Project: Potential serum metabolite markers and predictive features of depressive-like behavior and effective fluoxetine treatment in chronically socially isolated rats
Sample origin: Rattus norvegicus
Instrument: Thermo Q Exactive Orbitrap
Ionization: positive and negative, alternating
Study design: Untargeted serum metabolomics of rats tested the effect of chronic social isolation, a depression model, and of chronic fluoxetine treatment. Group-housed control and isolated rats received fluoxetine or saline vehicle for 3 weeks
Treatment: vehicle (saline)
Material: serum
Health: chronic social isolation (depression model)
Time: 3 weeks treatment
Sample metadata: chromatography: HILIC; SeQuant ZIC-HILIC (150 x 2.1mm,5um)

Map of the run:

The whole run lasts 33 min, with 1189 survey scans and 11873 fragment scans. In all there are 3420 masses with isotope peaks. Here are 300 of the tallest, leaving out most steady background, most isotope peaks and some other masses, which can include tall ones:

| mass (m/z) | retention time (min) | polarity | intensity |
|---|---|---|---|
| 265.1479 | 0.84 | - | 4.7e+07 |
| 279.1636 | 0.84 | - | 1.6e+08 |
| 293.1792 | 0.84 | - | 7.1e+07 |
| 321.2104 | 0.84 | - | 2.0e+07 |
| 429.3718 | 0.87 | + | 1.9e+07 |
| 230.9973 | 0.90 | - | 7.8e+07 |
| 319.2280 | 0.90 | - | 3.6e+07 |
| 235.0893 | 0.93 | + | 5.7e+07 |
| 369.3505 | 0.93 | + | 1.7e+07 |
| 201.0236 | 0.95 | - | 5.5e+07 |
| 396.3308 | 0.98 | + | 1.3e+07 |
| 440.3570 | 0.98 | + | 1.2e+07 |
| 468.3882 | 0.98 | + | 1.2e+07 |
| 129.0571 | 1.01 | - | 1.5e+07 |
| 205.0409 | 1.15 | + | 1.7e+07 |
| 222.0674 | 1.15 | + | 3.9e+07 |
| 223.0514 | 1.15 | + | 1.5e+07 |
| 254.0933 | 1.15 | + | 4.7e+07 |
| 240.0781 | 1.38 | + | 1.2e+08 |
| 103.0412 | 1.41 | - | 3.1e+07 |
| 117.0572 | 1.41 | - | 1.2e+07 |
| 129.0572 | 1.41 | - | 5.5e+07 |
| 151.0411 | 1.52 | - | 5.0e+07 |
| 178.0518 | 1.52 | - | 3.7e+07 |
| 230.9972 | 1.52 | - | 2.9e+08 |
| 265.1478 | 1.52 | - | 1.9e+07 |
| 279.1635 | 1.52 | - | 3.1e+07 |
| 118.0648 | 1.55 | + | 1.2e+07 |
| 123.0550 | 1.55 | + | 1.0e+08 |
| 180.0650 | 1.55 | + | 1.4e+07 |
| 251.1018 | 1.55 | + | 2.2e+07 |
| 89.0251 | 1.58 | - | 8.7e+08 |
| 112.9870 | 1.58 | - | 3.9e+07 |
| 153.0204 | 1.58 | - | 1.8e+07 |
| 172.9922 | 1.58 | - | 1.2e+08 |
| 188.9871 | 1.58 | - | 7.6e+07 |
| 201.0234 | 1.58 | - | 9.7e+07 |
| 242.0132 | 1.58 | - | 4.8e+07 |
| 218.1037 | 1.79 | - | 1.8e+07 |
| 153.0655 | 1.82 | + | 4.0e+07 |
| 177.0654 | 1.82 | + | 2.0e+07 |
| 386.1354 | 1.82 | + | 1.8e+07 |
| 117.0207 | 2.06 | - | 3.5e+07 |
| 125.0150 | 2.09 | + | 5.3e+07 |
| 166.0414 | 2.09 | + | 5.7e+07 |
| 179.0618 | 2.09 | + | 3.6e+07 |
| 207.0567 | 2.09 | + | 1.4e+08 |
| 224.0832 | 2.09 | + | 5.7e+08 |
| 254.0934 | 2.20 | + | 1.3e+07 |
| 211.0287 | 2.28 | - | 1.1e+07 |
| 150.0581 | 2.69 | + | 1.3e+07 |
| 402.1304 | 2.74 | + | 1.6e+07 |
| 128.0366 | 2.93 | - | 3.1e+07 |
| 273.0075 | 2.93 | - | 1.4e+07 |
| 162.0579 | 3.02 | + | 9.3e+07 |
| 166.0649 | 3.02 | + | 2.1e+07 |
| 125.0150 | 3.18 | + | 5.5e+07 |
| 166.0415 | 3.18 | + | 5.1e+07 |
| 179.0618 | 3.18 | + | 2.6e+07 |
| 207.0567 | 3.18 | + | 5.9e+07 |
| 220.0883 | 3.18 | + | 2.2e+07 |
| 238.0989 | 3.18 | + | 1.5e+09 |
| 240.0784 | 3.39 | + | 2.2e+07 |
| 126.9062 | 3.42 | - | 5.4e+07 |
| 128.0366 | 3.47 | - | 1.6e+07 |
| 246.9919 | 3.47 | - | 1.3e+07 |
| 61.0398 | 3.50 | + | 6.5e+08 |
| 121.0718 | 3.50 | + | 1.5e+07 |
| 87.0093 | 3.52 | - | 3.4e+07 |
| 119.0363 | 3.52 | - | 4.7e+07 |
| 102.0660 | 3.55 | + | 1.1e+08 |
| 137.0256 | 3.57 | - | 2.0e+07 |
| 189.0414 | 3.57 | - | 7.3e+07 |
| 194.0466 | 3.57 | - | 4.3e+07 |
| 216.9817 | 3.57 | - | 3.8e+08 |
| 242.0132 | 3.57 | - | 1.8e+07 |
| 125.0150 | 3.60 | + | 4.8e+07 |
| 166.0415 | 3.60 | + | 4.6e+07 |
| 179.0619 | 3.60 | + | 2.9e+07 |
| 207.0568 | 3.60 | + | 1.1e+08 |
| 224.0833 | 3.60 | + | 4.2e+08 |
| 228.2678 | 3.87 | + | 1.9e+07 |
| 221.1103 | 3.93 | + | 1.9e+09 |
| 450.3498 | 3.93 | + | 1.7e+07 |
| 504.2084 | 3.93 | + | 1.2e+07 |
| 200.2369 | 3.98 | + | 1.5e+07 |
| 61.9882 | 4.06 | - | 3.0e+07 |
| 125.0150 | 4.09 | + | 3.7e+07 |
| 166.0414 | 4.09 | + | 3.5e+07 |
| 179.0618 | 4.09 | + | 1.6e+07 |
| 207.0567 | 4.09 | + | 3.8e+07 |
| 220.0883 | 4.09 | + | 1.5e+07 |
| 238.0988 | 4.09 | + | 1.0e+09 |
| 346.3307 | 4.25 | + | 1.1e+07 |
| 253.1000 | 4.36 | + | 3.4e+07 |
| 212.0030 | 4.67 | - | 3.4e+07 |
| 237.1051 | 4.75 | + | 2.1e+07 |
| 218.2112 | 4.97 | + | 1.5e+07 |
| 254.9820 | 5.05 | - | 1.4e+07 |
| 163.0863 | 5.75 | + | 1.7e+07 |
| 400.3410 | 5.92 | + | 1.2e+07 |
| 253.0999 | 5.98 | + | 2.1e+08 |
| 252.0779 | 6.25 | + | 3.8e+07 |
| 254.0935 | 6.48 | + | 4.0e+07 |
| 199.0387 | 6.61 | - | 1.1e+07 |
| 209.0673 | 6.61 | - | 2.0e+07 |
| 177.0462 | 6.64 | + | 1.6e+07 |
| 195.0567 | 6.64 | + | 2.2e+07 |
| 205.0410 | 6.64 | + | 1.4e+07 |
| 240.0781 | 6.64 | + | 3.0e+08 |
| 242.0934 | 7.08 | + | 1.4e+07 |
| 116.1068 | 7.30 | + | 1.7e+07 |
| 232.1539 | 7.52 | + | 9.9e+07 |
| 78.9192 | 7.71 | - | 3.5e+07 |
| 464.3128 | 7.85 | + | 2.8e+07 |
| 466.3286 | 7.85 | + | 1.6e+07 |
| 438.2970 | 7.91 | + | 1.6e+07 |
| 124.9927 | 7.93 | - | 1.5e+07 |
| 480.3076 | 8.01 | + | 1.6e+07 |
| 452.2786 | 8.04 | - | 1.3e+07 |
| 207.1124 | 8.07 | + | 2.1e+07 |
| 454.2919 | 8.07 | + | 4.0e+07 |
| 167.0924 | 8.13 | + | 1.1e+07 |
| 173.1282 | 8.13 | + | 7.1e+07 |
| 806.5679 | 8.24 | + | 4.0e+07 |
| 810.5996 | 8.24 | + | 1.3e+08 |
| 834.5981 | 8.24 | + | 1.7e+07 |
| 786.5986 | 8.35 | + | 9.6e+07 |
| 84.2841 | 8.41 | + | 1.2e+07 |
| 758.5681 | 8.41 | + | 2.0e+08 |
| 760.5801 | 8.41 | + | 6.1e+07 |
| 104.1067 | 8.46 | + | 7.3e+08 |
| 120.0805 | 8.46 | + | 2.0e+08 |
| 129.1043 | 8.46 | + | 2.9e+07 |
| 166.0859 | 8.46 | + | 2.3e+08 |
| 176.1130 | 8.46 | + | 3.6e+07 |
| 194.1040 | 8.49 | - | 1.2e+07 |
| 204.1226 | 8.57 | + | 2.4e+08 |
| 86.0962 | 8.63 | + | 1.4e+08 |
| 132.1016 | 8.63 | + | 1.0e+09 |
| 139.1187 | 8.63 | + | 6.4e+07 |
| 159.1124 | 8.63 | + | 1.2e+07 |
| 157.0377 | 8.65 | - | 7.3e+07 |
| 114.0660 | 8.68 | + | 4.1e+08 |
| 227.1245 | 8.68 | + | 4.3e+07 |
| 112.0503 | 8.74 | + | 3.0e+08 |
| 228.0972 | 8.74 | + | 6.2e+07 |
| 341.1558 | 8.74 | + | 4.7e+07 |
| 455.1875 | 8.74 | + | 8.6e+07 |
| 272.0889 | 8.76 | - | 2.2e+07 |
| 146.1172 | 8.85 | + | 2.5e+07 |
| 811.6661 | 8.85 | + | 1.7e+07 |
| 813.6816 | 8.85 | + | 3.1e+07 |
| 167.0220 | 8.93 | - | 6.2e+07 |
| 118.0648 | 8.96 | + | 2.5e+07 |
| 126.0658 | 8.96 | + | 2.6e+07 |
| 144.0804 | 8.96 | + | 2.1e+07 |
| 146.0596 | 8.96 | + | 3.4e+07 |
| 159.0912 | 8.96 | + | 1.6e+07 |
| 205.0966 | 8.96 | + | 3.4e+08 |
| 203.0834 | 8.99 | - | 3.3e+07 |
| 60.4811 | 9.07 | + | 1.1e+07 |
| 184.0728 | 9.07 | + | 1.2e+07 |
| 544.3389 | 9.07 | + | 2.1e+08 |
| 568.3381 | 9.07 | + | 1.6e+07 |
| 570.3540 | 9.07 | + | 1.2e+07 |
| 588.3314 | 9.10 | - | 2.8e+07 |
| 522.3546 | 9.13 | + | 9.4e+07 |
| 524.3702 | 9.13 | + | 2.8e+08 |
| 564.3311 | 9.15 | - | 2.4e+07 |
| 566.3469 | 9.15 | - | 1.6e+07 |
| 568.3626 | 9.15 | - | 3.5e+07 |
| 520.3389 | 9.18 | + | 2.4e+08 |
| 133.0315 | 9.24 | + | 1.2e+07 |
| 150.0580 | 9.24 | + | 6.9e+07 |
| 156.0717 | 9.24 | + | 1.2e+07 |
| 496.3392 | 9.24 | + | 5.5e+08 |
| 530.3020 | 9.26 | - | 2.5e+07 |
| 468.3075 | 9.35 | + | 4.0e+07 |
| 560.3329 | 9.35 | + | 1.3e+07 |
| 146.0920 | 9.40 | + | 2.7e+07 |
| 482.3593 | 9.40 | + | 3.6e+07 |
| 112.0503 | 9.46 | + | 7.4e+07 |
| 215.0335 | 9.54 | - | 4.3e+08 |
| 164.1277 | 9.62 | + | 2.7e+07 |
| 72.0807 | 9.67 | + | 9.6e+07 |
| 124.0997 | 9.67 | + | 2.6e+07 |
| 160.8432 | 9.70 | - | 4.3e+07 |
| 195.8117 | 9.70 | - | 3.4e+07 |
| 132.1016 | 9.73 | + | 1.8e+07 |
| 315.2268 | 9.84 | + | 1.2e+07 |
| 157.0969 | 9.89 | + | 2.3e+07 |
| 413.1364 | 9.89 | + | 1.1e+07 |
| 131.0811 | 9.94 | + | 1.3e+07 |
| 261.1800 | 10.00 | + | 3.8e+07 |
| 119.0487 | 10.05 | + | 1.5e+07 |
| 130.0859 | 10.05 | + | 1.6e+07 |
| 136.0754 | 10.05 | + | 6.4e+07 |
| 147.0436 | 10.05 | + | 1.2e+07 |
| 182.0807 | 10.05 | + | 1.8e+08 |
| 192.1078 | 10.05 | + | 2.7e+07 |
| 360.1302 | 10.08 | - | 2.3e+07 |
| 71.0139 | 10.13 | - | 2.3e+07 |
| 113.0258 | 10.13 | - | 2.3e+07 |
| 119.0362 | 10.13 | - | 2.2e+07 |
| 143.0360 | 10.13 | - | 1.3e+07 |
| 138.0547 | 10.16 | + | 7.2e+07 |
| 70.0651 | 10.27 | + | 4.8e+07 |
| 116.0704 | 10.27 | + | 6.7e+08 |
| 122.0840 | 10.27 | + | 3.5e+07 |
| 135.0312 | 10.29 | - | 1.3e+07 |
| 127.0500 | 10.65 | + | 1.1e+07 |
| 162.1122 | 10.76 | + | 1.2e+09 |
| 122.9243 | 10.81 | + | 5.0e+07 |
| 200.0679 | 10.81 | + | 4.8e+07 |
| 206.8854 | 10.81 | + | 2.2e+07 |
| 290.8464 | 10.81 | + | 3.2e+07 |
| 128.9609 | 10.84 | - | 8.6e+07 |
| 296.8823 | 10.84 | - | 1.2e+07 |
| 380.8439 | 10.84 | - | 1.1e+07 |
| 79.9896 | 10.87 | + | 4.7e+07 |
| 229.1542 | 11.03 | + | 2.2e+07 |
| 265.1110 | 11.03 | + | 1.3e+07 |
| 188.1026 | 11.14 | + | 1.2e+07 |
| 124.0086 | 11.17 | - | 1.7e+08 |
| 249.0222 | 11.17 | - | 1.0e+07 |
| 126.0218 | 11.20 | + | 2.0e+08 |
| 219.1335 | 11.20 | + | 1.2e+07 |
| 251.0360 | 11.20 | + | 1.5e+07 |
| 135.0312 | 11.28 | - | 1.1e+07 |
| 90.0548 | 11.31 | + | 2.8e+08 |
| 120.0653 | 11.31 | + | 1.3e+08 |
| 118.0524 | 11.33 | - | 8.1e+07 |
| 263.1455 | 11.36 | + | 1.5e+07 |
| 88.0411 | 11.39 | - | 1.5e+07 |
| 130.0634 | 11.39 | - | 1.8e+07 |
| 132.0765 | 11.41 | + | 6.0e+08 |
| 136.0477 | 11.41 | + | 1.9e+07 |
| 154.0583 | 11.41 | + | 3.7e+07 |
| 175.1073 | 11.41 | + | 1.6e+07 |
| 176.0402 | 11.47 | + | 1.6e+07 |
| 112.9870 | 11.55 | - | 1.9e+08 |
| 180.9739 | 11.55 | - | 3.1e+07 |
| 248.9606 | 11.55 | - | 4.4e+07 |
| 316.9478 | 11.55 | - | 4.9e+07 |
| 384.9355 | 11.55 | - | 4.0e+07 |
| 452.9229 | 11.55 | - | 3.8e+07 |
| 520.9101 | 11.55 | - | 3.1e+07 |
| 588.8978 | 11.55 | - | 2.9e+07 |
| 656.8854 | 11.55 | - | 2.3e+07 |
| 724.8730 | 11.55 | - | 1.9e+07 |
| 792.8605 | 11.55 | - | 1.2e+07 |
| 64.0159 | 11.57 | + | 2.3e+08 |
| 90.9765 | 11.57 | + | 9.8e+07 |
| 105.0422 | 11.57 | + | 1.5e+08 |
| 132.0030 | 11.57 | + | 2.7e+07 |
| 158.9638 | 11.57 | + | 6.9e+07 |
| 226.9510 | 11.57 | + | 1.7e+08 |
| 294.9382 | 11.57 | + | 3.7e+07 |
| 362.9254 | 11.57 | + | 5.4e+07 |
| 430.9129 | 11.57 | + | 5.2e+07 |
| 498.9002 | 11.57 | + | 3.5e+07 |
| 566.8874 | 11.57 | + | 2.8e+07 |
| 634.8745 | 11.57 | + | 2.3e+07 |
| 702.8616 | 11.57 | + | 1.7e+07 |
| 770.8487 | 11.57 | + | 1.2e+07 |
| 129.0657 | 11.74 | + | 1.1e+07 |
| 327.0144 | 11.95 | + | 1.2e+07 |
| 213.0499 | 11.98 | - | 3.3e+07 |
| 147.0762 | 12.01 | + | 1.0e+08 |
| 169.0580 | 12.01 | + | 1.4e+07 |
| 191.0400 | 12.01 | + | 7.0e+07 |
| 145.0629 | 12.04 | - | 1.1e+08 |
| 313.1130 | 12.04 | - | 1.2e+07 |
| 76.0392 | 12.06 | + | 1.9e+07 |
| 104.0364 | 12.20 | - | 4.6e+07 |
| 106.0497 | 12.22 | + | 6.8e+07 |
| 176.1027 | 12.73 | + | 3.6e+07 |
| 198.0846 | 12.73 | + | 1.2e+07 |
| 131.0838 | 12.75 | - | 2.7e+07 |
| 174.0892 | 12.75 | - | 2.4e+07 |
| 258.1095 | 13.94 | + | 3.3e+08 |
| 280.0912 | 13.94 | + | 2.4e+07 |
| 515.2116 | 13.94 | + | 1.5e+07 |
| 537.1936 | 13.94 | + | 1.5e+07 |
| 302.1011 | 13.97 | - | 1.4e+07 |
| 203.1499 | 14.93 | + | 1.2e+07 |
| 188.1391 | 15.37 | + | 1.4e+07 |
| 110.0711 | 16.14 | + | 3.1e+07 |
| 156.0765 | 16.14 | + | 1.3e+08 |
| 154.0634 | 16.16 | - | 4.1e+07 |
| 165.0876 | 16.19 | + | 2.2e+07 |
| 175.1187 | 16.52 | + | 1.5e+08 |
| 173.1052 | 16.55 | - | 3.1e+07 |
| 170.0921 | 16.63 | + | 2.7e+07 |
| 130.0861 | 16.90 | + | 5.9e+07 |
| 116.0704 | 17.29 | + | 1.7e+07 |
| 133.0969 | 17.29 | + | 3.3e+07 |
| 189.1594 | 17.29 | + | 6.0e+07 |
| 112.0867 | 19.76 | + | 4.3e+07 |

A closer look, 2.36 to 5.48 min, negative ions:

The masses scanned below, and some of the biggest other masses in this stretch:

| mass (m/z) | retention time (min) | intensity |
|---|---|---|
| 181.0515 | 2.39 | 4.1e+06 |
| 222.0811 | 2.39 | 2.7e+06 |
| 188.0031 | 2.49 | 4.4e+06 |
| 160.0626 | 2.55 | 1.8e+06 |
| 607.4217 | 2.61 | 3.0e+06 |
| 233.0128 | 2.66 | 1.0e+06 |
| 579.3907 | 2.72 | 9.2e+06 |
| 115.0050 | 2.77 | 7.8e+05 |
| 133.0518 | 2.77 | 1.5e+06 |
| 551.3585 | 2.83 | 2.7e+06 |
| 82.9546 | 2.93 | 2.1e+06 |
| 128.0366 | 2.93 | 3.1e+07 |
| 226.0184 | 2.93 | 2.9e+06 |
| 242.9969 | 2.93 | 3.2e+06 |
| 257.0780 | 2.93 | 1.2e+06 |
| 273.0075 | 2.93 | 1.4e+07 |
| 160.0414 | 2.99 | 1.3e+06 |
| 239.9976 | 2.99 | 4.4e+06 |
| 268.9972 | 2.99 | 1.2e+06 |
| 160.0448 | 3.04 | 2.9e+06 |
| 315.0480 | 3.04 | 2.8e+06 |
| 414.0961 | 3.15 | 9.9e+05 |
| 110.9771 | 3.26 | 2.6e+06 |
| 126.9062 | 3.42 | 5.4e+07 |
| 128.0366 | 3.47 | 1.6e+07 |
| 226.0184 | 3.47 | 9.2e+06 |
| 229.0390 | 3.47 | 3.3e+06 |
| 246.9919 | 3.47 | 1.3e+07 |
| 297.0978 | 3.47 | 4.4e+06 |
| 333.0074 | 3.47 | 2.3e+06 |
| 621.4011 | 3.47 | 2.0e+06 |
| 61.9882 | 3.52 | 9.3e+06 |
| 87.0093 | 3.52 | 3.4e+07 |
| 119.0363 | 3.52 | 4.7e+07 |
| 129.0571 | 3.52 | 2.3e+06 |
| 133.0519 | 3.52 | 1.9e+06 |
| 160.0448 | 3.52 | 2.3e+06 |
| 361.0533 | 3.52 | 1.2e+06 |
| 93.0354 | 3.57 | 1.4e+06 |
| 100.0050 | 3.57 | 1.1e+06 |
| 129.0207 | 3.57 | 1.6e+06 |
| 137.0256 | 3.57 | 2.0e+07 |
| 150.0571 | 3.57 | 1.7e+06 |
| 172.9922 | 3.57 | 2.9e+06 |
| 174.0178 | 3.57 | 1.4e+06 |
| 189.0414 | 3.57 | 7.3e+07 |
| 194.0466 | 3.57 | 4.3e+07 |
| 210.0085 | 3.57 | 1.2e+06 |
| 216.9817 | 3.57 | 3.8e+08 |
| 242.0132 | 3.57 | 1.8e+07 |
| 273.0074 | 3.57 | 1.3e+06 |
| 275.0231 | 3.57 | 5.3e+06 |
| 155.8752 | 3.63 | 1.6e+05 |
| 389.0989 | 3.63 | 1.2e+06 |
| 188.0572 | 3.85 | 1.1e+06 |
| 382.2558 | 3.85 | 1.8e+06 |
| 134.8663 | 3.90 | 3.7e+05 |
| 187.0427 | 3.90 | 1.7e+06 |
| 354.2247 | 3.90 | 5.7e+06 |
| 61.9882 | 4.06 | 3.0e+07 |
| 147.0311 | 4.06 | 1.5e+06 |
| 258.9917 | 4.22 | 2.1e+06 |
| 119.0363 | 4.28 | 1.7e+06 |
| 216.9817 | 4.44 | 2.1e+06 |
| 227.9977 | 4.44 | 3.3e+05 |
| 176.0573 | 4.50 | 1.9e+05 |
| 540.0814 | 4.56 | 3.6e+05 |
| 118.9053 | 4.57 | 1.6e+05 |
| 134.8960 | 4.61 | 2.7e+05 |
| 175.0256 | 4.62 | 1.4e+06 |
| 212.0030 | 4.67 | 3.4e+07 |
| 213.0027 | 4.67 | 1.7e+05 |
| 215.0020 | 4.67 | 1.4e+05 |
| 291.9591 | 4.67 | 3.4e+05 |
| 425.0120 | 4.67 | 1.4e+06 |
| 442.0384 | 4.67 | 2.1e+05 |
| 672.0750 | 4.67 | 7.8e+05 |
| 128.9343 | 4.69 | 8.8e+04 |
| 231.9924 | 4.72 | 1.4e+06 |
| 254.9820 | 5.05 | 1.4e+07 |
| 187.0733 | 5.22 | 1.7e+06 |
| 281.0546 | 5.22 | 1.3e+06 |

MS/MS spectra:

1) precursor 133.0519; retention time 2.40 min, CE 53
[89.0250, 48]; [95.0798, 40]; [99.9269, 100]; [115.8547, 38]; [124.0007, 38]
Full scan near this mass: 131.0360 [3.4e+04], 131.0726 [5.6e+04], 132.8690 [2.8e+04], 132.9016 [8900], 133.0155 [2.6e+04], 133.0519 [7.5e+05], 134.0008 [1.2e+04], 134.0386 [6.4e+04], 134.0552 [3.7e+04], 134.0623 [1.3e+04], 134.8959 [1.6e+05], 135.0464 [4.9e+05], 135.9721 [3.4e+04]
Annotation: Best ion formula, uncertain: C6H5N4-. Much of the strong signal is not assigned to this ion.

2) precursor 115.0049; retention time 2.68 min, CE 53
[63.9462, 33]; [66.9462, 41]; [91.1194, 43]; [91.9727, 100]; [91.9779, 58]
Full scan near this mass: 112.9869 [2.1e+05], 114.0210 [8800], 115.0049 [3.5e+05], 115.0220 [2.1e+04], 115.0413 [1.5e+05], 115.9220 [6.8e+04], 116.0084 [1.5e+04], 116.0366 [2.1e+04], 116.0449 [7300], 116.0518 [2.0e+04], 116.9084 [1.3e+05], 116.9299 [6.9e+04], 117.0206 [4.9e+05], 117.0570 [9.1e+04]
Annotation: Likely inorganic or metal-containing ion. (p = 0.65)

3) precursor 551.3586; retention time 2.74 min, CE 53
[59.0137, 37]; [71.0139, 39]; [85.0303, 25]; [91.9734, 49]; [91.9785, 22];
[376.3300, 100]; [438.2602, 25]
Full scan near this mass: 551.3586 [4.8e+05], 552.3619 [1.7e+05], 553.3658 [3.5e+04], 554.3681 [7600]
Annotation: Best ion formula, uncertain: C31H51O8-. A better scan would help confirm this. Much of the strong signal is not assigned to this ion.

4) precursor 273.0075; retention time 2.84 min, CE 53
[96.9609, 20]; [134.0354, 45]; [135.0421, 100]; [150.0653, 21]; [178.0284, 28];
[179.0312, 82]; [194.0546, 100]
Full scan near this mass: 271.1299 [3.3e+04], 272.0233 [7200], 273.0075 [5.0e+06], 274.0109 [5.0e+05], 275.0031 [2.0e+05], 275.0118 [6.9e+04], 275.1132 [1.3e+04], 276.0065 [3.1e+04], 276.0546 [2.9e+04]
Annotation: Best ion formula, uncertain: C10H9O7S-. Much of the strong signal is not assigned to this ion.

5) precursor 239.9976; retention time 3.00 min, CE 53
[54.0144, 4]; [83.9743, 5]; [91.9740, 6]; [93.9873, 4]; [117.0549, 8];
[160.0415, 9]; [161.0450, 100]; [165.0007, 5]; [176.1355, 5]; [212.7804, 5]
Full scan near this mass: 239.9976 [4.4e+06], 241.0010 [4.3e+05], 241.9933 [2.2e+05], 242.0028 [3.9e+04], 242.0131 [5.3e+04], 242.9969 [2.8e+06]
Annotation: Ion formula C9H6NO5S-; adduct and structure open. A better scan would help confirm this. Much of the strong signal is not assigned to this ion.

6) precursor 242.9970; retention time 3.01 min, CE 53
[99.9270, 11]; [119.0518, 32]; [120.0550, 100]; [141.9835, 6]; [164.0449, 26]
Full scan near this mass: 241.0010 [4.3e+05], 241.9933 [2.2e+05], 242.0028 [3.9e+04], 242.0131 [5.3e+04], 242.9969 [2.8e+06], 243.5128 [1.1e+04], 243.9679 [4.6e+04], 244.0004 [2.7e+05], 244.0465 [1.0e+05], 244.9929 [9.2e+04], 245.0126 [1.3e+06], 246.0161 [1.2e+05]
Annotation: Ion formula C9H7O6S-; adduct and structure open. A better scan would help confirm this. Much of the strong signal is not assigned to this ion.

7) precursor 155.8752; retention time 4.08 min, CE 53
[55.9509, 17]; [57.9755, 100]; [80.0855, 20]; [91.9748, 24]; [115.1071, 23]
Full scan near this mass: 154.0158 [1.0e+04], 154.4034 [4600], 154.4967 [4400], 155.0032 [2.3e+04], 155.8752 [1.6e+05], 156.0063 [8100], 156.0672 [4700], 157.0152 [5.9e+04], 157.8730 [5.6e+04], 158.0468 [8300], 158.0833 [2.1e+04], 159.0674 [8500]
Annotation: Likely inorganic or metal-containing ion. (p = 0.65)

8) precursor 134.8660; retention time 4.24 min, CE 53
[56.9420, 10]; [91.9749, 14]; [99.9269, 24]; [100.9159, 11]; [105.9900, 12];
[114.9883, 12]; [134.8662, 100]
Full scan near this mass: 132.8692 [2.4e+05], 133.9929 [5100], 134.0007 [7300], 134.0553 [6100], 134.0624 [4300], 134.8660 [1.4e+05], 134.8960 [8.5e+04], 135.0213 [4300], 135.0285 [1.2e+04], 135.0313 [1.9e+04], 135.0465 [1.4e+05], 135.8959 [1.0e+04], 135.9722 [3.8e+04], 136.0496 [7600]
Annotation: Likely inorganic or metal-containing ion. (p = 0.65) The spectrum may be mixed.

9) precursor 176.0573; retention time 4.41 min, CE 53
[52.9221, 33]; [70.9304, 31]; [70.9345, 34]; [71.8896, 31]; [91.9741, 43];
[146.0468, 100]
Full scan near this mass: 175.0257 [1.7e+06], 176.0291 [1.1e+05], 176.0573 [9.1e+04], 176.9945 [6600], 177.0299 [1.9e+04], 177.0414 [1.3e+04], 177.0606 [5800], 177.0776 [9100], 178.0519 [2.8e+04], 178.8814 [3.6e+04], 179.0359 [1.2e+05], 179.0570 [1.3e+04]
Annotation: Best ion formula, uncertain: C7H6N5O-. A better scan would help confirm this. Much of the strong signal is not assigned to this ion. The spectrum may be mixed.

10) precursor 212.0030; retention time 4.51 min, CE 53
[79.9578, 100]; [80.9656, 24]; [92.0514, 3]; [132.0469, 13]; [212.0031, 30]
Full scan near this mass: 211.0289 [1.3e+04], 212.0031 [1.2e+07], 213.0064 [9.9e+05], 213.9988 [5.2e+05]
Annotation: Likely inorganic or metal-containing ion. (p = 0.80)

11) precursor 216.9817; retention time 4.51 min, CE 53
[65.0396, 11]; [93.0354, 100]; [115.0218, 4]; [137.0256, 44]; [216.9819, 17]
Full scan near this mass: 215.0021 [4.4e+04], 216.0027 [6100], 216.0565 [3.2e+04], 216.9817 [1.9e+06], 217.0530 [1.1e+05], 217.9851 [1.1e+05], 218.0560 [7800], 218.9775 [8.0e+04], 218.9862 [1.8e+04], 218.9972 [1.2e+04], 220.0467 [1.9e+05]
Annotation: Best ion formula, uncertain: C7H5O6S-. (p = 0.80). Likely class: Organic sulfuric acids and derivatives.
Structure candidates for C7H6O6S [M-H]-, most likely first: 4-Hydroxybenzoic acid sulfate, O=C(O)c1ccc(OS(=O)(=O)O)cc1, p=0.11; 3-Hydroxybenzoic acid sulfate, O=C(O)c1cccc(OS(=O)(=O)O)c1, p=0.10; something else, p=0.79
Peaks: 65.0396 C5H5-; 93.0354 C6H5O-; 137.0256 C7H5O3-; 216.9819 C7H5O6S- precursor

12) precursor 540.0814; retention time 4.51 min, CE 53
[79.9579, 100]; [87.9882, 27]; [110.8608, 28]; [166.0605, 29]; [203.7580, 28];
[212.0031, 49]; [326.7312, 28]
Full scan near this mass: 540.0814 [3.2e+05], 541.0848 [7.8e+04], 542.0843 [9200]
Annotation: Likely inorganic or metal-containing ion. (p = 0.65)

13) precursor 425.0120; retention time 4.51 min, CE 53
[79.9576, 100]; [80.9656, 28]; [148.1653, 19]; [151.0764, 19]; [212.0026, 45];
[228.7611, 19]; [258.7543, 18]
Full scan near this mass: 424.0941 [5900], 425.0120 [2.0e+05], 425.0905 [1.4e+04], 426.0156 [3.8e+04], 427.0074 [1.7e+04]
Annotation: Best ion formula, uncertain: C16H13N2O8S2-. (p = 0.81).
Peaks: 80.9656 HO3S-; 212.0026 C8H6NO4S-

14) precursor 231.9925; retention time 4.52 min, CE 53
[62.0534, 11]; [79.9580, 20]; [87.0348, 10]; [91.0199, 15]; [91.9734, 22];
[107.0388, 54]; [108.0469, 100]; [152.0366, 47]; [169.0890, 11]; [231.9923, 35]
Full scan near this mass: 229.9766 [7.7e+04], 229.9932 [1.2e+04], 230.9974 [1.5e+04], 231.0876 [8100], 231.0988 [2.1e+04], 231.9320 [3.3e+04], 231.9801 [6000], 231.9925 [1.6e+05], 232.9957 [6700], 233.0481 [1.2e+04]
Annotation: Likely formula C7H7NO6S ([M-H]-, ion C7H6NO6S-). (p = 0.97).
Structure candidates for C7H7NO6S [M-H]-, most likely first: Nc1cc(C(=O)O)ccc1OS(=O)(=O)O (in silico), p=0.06; 3-amino-2-hydroxy-5-sulfobenzoic acid, Nc1cc(S(=O)(=O)O)cc(C(=O)O)c1O, p=0.06; Nc1ccc(C(=O)O)cc1OS(=O)(=O)O (in silico), p=0.06; something else, p=0.82
Peaks: 107.0388 C6H5NO-•; 152.0366 C7H6NO3-; 231.9923 C7H6NO6S- precursor

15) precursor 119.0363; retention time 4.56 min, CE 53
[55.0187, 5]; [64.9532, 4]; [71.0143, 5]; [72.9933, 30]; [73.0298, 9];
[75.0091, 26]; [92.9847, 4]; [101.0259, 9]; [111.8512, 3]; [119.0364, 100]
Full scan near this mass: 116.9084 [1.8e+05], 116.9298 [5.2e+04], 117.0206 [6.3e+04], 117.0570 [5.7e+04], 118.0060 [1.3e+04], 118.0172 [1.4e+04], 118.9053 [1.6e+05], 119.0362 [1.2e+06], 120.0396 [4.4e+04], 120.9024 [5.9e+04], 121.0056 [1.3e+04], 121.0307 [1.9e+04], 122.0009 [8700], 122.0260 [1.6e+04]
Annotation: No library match. No formula scored well. Precursor loses H2O to 101.0259.

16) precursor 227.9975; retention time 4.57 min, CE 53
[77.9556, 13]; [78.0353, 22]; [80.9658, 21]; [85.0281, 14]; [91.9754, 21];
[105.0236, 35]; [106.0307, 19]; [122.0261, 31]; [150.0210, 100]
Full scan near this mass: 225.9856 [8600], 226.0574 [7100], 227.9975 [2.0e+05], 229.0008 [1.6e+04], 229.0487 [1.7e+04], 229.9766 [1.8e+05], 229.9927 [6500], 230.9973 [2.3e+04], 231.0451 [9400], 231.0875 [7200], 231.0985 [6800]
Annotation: Likely inorganic or metal-containing ion. A better scan would help confirm this. (p = 0.78)

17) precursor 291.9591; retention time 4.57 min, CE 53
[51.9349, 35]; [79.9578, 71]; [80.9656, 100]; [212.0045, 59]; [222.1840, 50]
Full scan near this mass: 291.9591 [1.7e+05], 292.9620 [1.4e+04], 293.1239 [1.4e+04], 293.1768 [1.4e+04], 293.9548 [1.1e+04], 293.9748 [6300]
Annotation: Likely inorganic or metal-containing ion. (p = 0.65)

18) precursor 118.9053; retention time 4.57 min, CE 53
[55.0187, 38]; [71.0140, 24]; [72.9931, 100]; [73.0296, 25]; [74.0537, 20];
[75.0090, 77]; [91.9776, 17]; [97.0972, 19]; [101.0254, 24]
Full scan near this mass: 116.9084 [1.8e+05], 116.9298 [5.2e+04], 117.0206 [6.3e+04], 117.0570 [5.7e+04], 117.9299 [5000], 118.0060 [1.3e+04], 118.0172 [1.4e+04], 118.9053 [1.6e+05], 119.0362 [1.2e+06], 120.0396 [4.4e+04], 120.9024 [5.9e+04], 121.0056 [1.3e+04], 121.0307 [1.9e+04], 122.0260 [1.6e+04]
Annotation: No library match. No formula scored well. The spectrum may be mixed.

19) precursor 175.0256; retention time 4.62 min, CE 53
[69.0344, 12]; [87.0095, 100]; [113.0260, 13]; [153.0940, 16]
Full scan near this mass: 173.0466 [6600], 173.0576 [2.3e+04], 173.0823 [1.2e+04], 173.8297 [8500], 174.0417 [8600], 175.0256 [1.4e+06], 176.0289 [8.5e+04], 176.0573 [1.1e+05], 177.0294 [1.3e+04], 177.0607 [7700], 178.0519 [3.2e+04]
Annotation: Best ion formula, uncertain: C6H7O6-. (p = 0.86).
Peaks: 69.0344 C4H5O-; 87.0095 C3H3O3-

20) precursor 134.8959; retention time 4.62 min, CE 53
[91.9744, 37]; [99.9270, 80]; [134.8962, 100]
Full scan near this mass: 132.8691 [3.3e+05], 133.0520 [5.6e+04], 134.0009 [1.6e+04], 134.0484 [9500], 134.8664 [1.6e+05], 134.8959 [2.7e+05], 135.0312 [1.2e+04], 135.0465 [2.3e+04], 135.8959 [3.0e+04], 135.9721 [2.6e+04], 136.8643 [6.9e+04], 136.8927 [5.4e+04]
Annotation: Likely inorganic or metal-containing ion. A better scan would help confirm this. (p = 0.78)

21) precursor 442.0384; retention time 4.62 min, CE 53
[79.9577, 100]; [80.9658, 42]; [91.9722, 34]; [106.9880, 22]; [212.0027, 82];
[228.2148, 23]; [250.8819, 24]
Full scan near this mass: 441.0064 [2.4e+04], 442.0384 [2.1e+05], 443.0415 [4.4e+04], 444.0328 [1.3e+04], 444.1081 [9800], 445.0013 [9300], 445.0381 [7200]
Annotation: Likely inorganic or metal-containing ion. (p = 0.80)

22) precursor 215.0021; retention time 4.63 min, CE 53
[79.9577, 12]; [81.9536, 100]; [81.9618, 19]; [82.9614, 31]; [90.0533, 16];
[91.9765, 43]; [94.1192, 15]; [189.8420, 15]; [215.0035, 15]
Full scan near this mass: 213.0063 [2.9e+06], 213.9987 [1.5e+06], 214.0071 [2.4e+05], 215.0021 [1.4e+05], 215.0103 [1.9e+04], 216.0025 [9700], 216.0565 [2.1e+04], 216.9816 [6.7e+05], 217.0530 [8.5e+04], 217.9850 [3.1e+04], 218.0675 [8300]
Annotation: Likely inorganic or metal-containing ion. (p = 0.80)

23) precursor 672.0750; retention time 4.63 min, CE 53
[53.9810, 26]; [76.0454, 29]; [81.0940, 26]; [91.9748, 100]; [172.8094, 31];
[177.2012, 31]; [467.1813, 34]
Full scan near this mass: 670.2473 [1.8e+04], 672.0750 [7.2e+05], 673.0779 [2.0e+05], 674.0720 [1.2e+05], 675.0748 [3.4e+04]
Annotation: Likely inorganic or metal-containing ion. A better scan would help confirm this. (p = 0.78)

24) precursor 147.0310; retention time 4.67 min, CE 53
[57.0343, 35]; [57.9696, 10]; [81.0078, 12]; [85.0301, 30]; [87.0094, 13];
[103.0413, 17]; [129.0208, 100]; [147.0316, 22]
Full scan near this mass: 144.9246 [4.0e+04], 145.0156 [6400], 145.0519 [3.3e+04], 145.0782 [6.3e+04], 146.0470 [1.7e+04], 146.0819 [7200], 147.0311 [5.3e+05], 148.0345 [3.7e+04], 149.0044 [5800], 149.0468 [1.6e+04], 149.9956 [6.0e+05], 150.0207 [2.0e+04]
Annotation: Ion formula C5H7O5-; adduct and structure open.

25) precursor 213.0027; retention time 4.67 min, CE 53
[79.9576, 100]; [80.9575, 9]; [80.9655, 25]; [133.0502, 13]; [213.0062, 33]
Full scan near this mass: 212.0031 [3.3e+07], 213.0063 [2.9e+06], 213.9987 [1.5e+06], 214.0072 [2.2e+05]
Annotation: Likely inorganic or metal-containing ion. (p = 0.80) The spectrum may be mixed.

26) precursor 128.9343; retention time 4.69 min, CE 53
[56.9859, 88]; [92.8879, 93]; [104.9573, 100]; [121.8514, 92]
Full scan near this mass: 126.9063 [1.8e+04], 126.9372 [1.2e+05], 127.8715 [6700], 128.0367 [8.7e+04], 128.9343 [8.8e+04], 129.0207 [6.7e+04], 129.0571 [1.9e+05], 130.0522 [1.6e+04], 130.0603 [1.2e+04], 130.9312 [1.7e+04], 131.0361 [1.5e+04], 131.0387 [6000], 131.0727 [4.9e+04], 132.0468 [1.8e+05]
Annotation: Likely inorganic or metal-containing ion. (p = 0.65) The spectrum may be mixed.

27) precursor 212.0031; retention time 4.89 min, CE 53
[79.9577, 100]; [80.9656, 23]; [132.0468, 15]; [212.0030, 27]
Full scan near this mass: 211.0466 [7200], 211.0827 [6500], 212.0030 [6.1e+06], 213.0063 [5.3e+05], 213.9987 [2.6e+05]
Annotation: Likely inorganic or metal-containing ion. (p = 0.80)

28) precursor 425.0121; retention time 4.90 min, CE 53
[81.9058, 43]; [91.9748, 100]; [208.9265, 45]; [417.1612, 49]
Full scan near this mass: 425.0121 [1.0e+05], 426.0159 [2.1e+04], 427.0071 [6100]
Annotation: Likely inorganic or metal-containing ion. (p = 0.65)

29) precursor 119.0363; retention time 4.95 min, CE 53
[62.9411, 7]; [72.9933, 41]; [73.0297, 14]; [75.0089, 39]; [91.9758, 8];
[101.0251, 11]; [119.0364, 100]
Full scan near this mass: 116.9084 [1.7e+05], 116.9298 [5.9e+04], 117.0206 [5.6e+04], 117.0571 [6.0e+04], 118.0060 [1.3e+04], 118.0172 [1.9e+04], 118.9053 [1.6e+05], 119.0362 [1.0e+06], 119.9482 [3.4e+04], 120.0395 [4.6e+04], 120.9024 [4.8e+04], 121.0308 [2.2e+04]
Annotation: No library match. No formula scored well. Precursor loses H2O to 101.0251.

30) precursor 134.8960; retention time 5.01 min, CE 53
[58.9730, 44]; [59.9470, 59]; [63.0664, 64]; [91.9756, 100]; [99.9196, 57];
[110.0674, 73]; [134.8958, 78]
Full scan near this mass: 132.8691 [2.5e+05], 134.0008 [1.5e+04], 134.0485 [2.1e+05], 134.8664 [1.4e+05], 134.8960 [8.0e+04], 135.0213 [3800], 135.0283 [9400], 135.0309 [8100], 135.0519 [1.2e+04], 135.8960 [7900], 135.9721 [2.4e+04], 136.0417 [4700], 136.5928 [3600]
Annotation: Likely inorganic or metal-containing ion. (p = 0.65) The spectrum may be mixed.

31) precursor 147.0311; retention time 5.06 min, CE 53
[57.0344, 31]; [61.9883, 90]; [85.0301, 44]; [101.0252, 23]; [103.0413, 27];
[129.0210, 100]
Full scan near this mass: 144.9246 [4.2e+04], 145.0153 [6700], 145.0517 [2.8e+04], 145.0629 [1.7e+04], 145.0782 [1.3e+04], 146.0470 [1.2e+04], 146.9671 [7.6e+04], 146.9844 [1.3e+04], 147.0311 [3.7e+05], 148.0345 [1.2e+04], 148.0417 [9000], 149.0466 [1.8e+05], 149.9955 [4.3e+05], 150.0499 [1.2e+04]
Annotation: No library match. No formula scored well. Precursor loses H2O to 129.0210, CO2 to 103.0413, CH2O2 to 101.0252.

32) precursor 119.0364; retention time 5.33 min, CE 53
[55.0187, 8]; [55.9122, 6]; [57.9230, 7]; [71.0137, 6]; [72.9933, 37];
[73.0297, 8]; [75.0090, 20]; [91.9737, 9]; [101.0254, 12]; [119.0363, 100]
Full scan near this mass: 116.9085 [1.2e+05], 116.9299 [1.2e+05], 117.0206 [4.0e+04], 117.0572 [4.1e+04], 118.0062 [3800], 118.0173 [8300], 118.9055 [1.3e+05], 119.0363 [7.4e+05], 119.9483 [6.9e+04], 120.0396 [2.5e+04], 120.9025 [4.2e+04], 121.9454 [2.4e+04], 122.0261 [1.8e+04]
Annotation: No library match. No formula scored well. Precursor loses H2O to 101.0254.

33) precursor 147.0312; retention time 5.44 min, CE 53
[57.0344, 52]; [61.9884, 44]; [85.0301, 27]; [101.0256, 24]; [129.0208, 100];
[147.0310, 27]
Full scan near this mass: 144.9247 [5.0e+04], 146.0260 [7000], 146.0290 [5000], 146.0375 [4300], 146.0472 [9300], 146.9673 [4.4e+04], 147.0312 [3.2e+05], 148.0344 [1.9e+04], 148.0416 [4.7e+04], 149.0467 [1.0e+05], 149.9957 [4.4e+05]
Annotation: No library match. No formula scored well. Precursor loses H2O to 129.0208, CH2O2 to 101.0256.

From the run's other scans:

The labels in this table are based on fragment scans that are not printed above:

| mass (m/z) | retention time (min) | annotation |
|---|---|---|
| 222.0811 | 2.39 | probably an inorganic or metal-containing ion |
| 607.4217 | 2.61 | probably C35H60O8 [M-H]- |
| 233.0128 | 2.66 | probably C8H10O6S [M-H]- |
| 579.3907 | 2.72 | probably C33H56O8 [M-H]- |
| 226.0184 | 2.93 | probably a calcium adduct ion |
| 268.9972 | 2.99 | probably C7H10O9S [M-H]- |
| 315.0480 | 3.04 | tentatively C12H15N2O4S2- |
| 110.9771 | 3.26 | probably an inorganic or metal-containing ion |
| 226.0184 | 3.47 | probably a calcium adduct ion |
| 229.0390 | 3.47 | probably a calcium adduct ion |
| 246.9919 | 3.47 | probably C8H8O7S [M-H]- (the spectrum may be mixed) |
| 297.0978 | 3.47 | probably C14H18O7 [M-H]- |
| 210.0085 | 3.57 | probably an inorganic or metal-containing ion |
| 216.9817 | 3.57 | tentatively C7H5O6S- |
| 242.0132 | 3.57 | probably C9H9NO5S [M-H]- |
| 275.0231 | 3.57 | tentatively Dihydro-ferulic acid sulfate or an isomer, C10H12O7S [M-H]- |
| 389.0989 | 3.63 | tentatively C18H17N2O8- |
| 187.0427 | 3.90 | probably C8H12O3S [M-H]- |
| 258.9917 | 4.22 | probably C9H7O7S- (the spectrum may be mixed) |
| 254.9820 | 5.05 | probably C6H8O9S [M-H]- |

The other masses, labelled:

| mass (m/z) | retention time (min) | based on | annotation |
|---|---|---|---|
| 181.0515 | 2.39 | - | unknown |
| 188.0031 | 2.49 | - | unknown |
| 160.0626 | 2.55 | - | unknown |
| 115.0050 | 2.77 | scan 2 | probably an inorganic or metal-containing ion |
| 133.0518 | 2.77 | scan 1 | tentatively C6H5N4- (the spectrum may be mixed) |
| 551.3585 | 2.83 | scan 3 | tentatively C31H51O8- (the spectrum may be mixed) |
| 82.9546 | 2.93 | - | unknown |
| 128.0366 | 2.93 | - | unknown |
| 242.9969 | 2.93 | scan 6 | probably C9H7O6S- (the spectrum may be mixed) |
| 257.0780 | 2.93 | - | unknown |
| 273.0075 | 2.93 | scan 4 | tentatively C10H9O7S- (the spectrum may be mixed) |
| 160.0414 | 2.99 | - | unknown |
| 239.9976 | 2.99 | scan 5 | probably C9H6NO5S- (the spectrum may be mixed) |
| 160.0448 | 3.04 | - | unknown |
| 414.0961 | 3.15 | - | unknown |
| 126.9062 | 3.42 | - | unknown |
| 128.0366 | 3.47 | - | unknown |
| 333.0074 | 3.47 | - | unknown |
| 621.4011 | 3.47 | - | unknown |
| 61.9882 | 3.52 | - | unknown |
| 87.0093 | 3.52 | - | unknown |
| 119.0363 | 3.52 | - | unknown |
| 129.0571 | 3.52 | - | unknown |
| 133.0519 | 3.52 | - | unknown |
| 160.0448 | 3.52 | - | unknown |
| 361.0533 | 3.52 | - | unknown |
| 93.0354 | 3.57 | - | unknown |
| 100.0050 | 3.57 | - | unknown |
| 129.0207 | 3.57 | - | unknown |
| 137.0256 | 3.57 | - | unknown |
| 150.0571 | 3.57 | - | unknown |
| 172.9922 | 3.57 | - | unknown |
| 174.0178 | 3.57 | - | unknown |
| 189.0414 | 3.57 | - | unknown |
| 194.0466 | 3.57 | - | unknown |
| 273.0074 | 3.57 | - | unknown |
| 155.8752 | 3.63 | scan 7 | probably an inorganic or metal-containing ion |
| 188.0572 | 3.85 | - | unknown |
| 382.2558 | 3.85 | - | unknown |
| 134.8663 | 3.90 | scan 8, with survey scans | probably an isotope peak of 132.8691 |
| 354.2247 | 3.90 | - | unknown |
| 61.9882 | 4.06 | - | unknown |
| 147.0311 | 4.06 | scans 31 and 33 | unknown |
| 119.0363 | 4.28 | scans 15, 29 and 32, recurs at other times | unknown (perhaps background, or a peak's tail) |
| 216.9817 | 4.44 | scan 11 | tentatively C7H5O6S- |
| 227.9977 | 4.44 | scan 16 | probably an inorganic or metal-containing ion |
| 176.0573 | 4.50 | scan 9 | tentatively C7H6N5O- (the spectrum may be mixed) |
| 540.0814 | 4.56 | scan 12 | probably an inorganic or metal-containing ion |
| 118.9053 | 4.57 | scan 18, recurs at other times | unknown (perhaps background, or a peak's tail) |
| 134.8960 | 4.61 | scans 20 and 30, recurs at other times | probably an inorganic or metal-containing ion (perhaps background, or a peak's tail) |
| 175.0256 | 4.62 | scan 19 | tentatively C6H7O6- |
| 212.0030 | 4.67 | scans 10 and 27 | probably an inorganic or metal-containing ion |
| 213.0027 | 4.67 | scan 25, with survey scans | probably an isotope peak of 212.0030 |
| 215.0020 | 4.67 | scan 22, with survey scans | probably an isotope peak of 212.0030 |
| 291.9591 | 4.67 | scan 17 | probably an inorganic or metal-containing ion |
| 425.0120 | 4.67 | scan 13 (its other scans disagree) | tentatively C16H13N2O8S2- |
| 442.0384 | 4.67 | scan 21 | probably an inorganic or metal-containing ion |
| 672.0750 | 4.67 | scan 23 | probably an inorganic or metal-containing ion |
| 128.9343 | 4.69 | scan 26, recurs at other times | probably an inorganic or metal-containing ion (perhaps background, or a peak's tail) |
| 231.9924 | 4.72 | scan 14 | probably C7H7NO6S [M-H]- |
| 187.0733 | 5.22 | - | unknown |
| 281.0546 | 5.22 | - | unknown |